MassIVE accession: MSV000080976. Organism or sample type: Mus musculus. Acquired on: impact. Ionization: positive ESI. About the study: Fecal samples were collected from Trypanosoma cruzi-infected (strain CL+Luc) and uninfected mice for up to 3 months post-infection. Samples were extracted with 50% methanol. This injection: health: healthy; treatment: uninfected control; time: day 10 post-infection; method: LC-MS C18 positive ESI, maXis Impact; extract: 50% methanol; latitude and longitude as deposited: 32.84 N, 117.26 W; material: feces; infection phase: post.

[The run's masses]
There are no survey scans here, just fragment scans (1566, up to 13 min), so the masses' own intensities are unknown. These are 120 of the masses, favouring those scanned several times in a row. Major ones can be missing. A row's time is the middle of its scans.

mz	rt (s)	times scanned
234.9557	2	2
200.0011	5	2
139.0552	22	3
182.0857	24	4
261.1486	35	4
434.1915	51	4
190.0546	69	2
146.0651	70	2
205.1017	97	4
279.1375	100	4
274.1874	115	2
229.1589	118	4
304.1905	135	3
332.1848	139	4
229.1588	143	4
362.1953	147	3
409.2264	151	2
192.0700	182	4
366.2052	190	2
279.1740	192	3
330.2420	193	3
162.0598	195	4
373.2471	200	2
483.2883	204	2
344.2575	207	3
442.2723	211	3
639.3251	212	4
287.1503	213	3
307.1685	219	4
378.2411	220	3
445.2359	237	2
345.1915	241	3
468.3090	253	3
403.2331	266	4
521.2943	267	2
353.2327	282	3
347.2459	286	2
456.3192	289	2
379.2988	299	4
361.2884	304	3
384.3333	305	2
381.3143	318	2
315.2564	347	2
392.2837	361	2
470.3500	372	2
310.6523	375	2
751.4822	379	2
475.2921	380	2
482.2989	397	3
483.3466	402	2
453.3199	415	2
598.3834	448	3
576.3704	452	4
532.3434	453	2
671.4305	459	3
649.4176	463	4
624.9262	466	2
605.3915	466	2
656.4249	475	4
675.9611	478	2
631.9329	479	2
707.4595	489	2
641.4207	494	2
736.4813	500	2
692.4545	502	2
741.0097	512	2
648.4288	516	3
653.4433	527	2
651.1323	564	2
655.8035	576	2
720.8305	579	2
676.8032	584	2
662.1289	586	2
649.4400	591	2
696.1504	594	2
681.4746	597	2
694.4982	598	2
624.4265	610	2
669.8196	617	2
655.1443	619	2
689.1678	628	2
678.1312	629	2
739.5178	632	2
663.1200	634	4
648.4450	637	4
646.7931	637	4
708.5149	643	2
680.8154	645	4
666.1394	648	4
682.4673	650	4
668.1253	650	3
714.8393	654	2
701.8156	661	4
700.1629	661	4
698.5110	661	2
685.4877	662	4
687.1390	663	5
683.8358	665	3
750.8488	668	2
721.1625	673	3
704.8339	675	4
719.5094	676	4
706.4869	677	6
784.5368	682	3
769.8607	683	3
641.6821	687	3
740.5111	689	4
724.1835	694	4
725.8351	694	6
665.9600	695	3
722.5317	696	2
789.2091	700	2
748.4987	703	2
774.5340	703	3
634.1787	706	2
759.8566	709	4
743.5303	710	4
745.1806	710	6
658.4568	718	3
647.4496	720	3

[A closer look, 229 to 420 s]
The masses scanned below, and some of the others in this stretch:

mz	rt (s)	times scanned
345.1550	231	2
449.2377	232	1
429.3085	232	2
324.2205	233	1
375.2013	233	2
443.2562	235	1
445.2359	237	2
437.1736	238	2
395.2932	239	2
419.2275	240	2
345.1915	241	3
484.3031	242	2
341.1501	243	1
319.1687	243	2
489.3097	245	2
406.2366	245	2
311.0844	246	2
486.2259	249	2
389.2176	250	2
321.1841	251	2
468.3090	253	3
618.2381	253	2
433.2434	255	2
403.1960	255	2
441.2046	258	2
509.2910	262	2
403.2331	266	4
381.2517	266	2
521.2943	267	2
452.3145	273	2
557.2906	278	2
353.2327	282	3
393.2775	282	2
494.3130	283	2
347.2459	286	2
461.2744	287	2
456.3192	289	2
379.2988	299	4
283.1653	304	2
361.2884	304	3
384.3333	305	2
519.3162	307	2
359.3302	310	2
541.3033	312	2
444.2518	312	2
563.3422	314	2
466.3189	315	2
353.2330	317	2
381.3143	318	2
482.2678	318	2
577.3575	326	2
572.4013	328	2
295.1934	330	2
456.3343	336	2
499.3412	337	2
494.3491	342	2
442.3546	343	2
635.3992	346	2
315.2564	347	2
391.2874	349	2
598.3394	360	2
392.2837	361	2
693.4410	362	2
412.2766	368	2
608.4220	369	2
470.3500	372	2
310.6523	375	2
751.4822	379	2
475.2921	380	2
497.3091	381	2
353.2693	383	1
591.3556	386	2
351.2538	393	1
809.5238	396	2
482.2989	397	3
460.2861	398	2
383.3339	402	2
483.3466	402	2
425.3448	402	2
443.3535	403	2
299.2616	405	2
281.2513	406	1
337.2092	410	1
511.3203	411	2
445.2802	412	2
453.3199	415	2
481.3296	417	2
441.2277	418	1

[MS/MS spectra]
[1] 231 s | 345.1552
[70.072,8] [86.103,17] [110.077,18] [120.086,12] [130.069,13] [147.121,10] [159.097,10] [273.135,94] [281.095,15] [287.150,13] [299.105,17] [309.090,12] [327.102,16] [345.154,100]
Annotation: Tentative composition C14H26NaO8+. The call may need more than this one scan.

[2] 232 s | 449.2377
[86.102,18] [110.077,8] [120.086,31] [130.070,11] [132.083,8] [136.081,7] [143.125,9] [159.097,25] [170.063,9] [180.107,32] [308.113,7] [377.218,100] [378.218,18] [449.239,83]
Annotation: No confident formula. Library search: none.

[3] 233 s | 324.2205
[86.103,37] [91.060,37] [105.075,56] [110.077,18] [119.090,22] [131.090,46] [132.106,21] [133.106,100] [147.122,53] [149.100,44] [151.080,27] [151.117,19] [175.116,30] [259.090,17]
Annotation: Tentative composition C18H30NO4+. Much of the strong signal is not assigned to this ion.

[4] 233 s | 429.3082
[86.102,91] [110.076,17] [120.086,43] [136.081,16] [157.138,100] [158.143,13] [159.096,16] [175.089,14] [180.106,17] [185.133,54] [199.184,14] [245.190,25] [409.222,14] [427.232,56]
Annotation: Ion C21H41N4O5+, likely [M+H]+ of C21H40N4O5; structure open. Much of the strong signal is not assigned to this ion.

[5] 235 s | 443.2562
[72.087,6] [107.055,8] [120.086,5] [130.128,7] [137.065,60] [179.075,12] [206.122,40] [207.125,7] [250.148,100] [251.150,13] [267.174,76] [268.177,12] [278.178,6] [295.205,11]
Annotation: Ion C25H35N2O5+, likely [M+H]+ of C25H34N2O5; structure open. This scan alone may not settle the call. Estimated probability 0.75.
Chance of each structure for C25H34N2O5 [M+H]+:
O=C(CCc1ccc(O)cc1)NCCCN(CCCCO)C(=O)CCc1ccc(O)cc1 (in silico) 0.13
other 0.87
Assigned peaks:
278.178: C16H24NO3+ loss of C9H11NO2

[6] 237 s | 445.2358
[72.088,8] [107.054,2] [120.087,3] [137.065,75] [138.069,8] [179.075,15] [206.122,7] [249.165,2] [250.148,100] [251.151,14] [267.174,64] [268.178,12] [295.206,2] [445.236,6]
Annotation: Tentatively JBIR-94, COc1cc(CCC(=O)NCCCCNC(=O)CCc2ccc(O)c(OC)c2)ccc1O (C24H32N2O6, [M+H]+). Estimated probability 0.67. Likely class: Phenols.
Chance of each structure for C24H32N2O6 [M+H]+:
JBIR-94, COc1cc(CCC(=O)NCCCCNC(=O)CCc2ccc(O)c(OC)c2)ccc1O 0.67
other 0.33

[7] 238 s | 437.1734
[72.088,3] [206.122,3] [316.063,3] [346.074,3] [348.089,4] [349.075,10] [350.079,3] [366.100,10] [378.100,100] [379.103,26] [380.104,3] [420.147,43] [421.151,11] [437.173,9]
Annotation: Neutral losses: NH3 to 420.147, C3H9N to 378.100. Tentative formulas, best first: C16H29N4O8S+ 0.18. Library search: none.

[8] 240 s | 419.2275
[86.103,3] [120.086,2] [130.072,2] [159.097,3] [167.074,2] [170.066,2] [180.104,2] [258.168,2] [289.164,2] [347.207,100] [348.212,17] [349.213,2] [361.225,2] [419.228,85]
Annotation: Ion C18H36NaO9+, likely [M+Na]+ of C18H36O9; structure open. Estimated probability 0.89. Likely class: Carboxylic acids and derivatives.
Chance of each structure for C18H36O9 [M+Na]+:
CCCOCCOCCOCCOCCOCCOCCOCCC(=O)O 0.06
O=C(O)CCOCCCOCCCOCCCOCCCOCC(O)CO (in silico) 0.04
CC(C)OCCOCCOCCOCCOCCOCCOCCC(=O)O 0.04
COCCOCCOCCOCCOCCCOCCCOCCC(=O)O (in silico) 0.03
other 0.83

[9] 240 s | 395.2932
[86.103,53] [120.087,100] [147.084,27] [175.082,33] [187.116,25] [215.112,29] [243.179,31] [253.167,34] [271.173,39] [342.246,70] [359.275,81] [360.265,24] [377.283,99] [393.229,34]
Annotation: Ion C22H39N2O4+, likely [M+H]+ of C22H38N2O4; structure open. Much of the strong signal is not assigned to this ion.

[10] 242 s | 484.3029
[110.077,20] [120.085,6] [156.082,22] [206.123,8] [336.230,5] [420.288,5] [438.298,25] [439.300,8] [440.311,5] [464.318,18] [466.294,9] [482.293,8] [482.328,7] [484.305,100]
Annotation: Neutral losses: H2O to 466.294, CO2 to 440.311, CH2O2 to 438.298, CH2O2 + H2O to 420.288. Low-mass fragments fit 156.082 C11H10N+. No confident formula. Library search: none.

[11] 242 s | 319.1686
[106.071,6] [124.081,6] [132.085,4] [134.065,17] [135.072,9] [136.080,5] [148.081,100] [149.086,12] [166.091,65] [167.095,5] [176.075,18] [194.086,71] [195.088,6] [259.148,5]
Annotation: Composition C17H23N2O4+; not identified further. This scan alone may not settle the call. Much of the strong signal is not assigned to this ion.

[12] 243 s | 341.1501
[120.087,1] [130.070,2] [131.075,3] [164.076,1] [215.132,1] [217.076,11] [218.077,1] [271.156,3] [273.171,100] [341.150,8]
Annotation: Composition C17H22N2NaO4+; not identified further. Another ion of the same compound would help confirm this. Much of the strong signal is not assigned to this ion.

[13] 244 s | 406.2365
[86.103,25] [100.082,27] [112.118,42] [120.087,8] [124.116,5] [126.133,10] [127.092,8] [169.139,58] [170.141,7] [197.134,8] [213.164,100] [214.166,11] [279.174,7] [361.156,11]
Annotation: Tentative composition C21H32N3O5+. This scan alone may not settle the call. Much of the strong signal is not assigned to this ion.

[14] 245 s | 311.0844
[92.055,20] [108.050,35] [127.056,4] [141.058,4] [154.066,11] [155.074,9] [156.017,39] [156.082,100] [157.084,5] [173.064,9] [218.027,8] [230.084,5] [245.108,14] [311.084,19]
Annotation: Likely Sulfadimethoxine, COc1cc(NS(=O)(=O)c2ccc(N)cc2)nc(OC)n1 (C12H14N4O4S, [M+H]+). Estimated probability 0.78.
Chance of each structure for C12H14N4O4S [M+H]+:
Sulfadimethoxine, COc1cc(NS(=O)(=O)c2ccc(N)cc2)nc(OC)n1 0.78
sulphamoprine, COc1cc(OC)nc(NS(=O)(=O)c2ccc(N)cc2)n1 0.09
Sulfadoxine, COc1ncnc(NS(=O)(=O)c2ccc(N)cc2)c1OC 0.05
other 0.08
Assigned peaks:
311.084: C12H15N4O4S+ (precursor)
218.027: C11H8NO2S+ loss of CH7N3O2
173.064: C8H13O2S+ loss of C4H2N4O2
156.082: C11H10N+ loss of CH5N3O4S
127.056: C10H7+ loss of C2H8N4O4S
108.050: C3H10NOS+

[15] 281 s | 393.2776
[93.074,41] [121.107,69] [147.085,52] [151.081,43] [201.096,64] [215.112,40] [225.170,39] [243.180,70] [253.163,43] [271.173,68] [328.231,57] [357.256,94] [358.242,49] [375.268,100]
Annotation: Tentative composition C22H37N2O4+. Much of the strong signal is not assigned to this ion.

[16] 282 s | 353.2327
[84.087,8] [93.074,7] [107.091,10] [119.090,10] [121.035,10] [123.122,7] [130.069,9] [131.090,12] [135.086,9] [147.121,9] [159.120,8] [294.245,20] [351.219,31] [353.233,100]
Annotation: Composition C20H33O5+; not identified further. This scan alone may not settle the call.

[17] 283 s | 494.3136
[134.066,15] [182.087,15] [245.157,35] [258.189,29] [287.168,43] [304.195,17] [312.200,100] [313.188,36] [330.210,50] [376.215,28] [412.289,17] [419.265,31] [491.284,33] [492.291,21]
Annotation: Tentative composition C27H44NO7+. The call may need more than this one scan.

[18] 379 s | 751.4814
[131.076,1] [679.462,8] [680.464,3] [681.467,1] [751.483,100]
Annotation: Tentative composition C36H72NaO14+. Another ion of the same compound would help confirm this. Estimated probability 0.75.

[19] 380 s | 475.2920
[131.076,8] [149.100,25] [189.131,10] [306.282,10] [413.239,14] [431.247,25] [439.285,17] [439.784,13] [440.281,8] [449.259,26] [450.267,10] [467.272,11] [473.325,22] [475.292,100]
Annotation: No confident formula. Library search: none.

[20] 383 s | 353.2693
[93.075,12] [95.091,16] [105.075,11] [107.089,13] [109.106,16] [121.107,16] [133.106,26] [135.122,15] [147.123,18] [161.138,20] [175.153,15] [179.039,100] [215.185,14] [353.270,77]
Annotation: Tentative composition C21H37O4+. This scan alone may not settle the call. Much of the strong signal is not assigned to this ion.

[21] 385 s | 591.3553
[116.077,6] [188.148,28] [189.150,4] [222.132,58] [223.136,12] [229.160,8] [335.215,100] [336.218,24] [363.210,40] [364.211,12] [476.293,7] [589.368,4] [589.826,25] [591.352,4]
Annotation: Tentative composition C34H47N4O5+. Estimated probability 0.63.
Assigned peaks:
591.352: C34H47N4O5+ (precursor)
476.293: C29H38N3O3+ loss of C5H9NO2
363.210: C23H27N2O2+
335.215: C22H27N2O+
229.160: C16H21O+

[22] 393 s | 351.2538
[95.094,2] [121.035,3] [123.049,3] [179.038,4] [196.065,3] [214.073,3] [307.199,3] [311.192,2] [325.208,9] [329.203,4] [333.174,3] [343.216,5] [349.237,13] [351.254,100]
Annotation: Composition C19H36NaO4+; not identified further. Another ion of the same compound would help confirm this.

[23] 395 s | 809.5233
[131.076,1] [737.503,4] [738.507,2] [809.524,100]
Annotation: Tentative composition C39H78NaO15+. Another ion of the same compound would help confirm this. Estimated probability 0.70.

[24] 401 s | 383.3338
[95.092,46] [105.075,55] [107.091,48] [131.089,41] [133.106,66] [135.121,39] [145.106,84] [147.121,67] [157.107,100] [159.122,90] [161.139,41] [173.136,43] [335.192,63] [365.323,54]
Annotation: Composition C27H43O+; not identified further. Much of the strong signal is not assigned to this ion.

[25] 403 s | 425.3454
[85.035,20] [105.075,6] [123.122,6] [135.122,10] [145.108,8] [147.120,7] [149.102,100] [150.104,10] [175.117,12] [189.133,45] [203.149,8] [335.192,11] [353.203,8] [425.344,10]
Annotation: Tentative composition C29H45O2+. Much of the strong signal is not assigned to this ion.

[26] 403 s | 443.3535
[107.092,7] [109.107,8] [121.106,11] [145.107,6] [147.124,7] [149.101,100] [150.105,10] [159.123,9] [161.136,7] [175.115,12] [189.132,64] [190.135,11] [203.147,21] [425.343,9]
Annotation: Composition C29H47O3+; not identified further. This scan alone may not settle the call. Much of the strong signal is not assigned to this ion.

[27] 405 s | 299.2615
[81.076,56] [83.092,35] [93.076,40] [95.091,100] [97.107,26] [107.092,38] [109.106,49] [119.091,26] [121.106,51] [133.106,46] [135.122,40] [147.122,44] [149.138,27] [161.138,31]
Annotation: Tentative composition C18H35O3+. This scan alone may not settle the call. Much of the strong signal is not assigned to this ion.

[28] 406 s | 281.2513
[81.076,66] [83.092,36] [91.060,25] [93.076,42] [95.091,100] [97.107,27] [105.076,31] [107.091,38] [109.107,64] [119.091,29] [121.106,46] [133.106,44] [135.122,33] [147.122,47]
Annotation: Tentative composition C18H33O2+. Much of the strong signal is not assigned to this ion.

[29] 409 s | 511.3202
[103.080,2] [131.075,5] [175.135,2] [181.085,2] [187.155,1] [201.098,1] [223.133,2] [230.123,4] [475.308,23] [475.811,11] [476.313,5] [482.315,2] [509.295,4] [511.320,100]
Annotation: Tentative composition C26H49NaO6P+. Another ion of the same compound would help confirm this.

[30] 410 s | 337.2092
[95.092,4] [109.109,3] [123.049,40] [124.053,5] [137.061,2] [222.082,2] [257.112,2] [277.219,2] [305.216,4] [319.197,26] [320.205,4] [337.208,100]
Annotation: Neutral losses: H2O to 319.197. Tentative formulas, best first: C15H34N2O2PS+ 0.08. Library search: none.

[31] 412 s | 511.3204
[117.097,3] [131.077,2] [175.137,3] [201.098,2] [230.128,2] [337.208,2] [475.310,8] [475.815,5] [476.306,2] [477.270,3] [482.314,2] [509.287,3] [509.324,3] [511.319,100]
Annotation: Tentative composition C26H49NaO6P+. Another ion of the same compound would help confirm this.

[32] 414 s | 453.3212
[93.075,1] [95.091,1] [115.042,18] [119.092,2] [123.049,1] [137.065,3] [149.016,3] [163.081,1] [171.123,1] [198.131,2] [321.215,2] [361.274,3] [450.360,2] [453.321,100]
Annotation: Composition C24H46NaO6+; not identified further. This scan alone may not settle the call.

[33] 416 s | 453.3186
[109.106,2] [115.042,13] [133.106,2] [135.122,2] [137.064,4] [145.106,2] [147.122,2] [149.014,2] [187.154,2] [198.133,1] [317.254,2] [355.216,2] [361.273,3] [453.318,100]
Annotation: Composition C24H46NaO6+; not identified further. This scan alone may not settle the call.

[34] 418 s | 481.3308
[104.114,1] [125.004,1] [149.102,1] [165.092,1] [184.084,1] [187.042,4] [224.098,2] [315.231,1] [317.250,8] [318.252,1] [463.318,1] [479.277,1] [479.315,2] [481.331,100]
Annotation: Neutral losses: H2O to 463.318. No confident formula. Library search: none.

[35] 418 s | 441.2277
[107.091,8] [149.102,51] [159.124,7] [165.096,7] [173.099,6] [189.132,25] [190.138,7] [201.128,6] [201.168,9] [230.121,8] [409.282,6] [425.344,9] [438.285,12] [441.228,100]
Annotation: Tentative composition C24H34NaO6+. This scan alone may not settle the call.

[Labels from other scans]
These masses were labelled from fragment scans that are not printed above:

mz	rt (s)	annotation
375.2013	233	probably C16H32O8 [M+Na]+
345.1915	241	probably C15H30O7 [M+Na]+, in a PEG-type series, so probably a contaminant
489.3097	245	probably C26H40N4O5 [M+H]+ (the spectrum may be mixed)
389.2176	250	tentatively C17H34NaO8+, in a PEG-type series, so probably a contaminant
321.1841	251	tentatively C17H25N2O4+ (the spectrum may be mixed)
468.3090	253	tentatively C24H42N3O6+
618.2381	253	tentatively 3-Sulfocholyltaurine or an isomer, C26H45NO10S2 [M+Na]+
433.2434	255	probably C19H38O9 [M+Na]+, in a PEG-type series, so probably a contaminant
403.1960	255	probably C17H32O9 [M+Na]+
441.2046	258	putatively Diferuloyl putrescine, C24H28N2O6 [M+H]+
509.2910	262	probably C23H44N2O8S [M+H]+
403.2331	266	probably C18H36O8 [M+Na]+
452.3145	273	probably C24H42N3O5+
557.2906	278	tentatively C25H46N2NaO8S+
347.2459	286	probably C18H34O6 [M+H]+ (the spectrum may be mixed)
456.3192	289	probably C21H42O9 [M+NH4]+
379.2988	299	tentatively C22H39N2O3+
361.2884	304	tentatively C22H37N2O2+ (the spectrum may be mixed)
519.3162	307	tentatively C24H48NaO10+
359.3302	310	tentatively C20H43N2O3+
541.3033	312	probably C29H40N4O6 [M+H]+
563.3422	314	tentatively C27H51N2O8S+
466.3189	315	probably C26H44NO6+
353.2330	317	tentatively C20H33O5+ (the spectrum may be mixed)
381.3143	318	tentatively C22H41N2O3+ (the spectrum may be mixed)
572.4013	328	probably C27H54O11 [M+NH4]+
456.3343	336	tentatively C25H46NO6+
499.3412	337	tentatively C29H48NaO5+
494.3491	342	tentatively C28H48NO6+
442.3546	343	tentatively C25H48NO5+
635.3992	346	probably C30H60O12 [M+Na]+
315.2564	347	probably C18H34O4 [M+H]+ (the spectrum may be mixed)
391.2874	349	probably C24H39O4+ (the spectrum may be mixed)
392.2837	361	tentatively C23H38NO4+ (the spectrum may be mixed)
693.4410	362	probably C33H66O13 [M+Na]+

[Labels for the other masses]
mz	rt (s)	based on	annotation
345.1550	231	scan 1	tentatively C14H26NaO8+
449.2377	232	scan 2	unknown
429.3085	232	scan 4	probably C21H40N4O5 [M+H]+ (the spectrum may be mixed)
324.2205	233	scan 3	tentatively C18H30NO4+ (the spectrum may be mixed)
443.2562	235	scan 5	probably C25H34N2O5 [M+H]+
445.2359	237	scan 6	tentatively JBIR-94, C24H32N2O6 [M+H]+
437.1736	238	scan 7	unknown
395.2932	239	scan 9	probably C22H38N2O4 [M+H]+ (the spectrum may be mixed)
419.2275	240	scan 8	probably C18H36O9 [M+Na]+
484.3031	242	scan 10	unknown
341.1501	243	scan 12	probably C17H22N2NaO4+ (the spectrum may be mixed)
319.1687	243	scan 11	probably C17H23N2O4+ (the spectrum may be mixed)
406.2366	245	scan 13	tentatively C21H32N3O5+ (the spectrum may be mixed)
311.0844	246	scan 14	likely Sulfadimethoxine, C12H14N4O4S [M+H]+, often an added standard
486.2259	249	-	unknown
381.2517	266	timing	probably [M+H]+ of the molecule that gives 403.2331 (C18H36O8)
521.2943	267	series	likely a PEG-type polymer or detergent, in a series with steps of C2H4O
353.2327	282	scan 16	probably C20H33O5+
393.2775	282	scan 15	tentatively C22H37N2O4+ (the spectrum may be mixed)
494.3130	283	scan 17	tentatively C27H44NO7+
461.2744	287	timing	probably [M+Na]+ of the molecule that gives 456.3192 (C21H42O9)
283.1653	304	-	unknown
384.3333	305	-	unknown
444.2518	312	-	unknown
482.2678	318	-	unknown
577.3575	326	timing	probably [M+Na]+ of the molecule that gives 572.4013 (C27H54O11)
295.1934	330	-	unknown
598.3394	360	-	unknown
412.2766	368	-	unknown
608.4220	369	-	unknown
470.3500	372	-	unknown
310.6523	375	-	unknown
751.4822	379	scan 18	tentatively C36H72NaO14+
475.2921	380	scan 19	unknown
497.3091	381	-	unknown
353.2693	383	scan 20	tentatively C21H37O4+ (the spectrum may be mixed)
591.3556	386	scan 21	tentatively C34H47N4O5+
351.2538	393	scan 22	probably C19H36NaO4+
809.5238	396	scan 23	tentatively C39H78NaO15+
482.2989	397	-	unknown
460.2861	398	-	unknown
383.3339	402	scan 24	probably C27H43O+ (the spectrum may be mixed)
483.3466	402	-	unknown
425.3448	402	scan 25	tentatively C29H45O2+ (the spectrum may be mixed)
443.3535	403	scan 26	probably C29H47O3+ (the spectrum may be mixed)
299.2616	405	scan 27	tentatively C18H35O3+ (the spectrum may be mixed)
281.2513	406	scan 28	tentatively C18H33O2+ (the spectrum may be mixed)
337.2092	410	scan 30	unknown
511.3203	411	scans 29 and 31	tentatively C26H49NaO6P+
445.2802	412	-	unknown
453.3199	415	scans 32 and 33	probably C24H46NaO6+
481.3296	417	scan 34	unknown
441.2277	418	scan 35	tentatively C24H34NaO6+

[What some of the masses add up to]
- At 266 s, 2 masses probably come from one molecule, C18H36O8: 403.2331 [M+Na]+ and 381.2517 [M+H]+.
- At 289 s, 2 masses probably come from one molecule, C21H42O9: 456.3192 [M+NH4]+ and 461.2744 [M+Na]+.
- At 328 s, 2 masses probably come from one molecule, C27H54O11: 572.4013 [M+NH4]+ and 577.3575 [M+Na]+.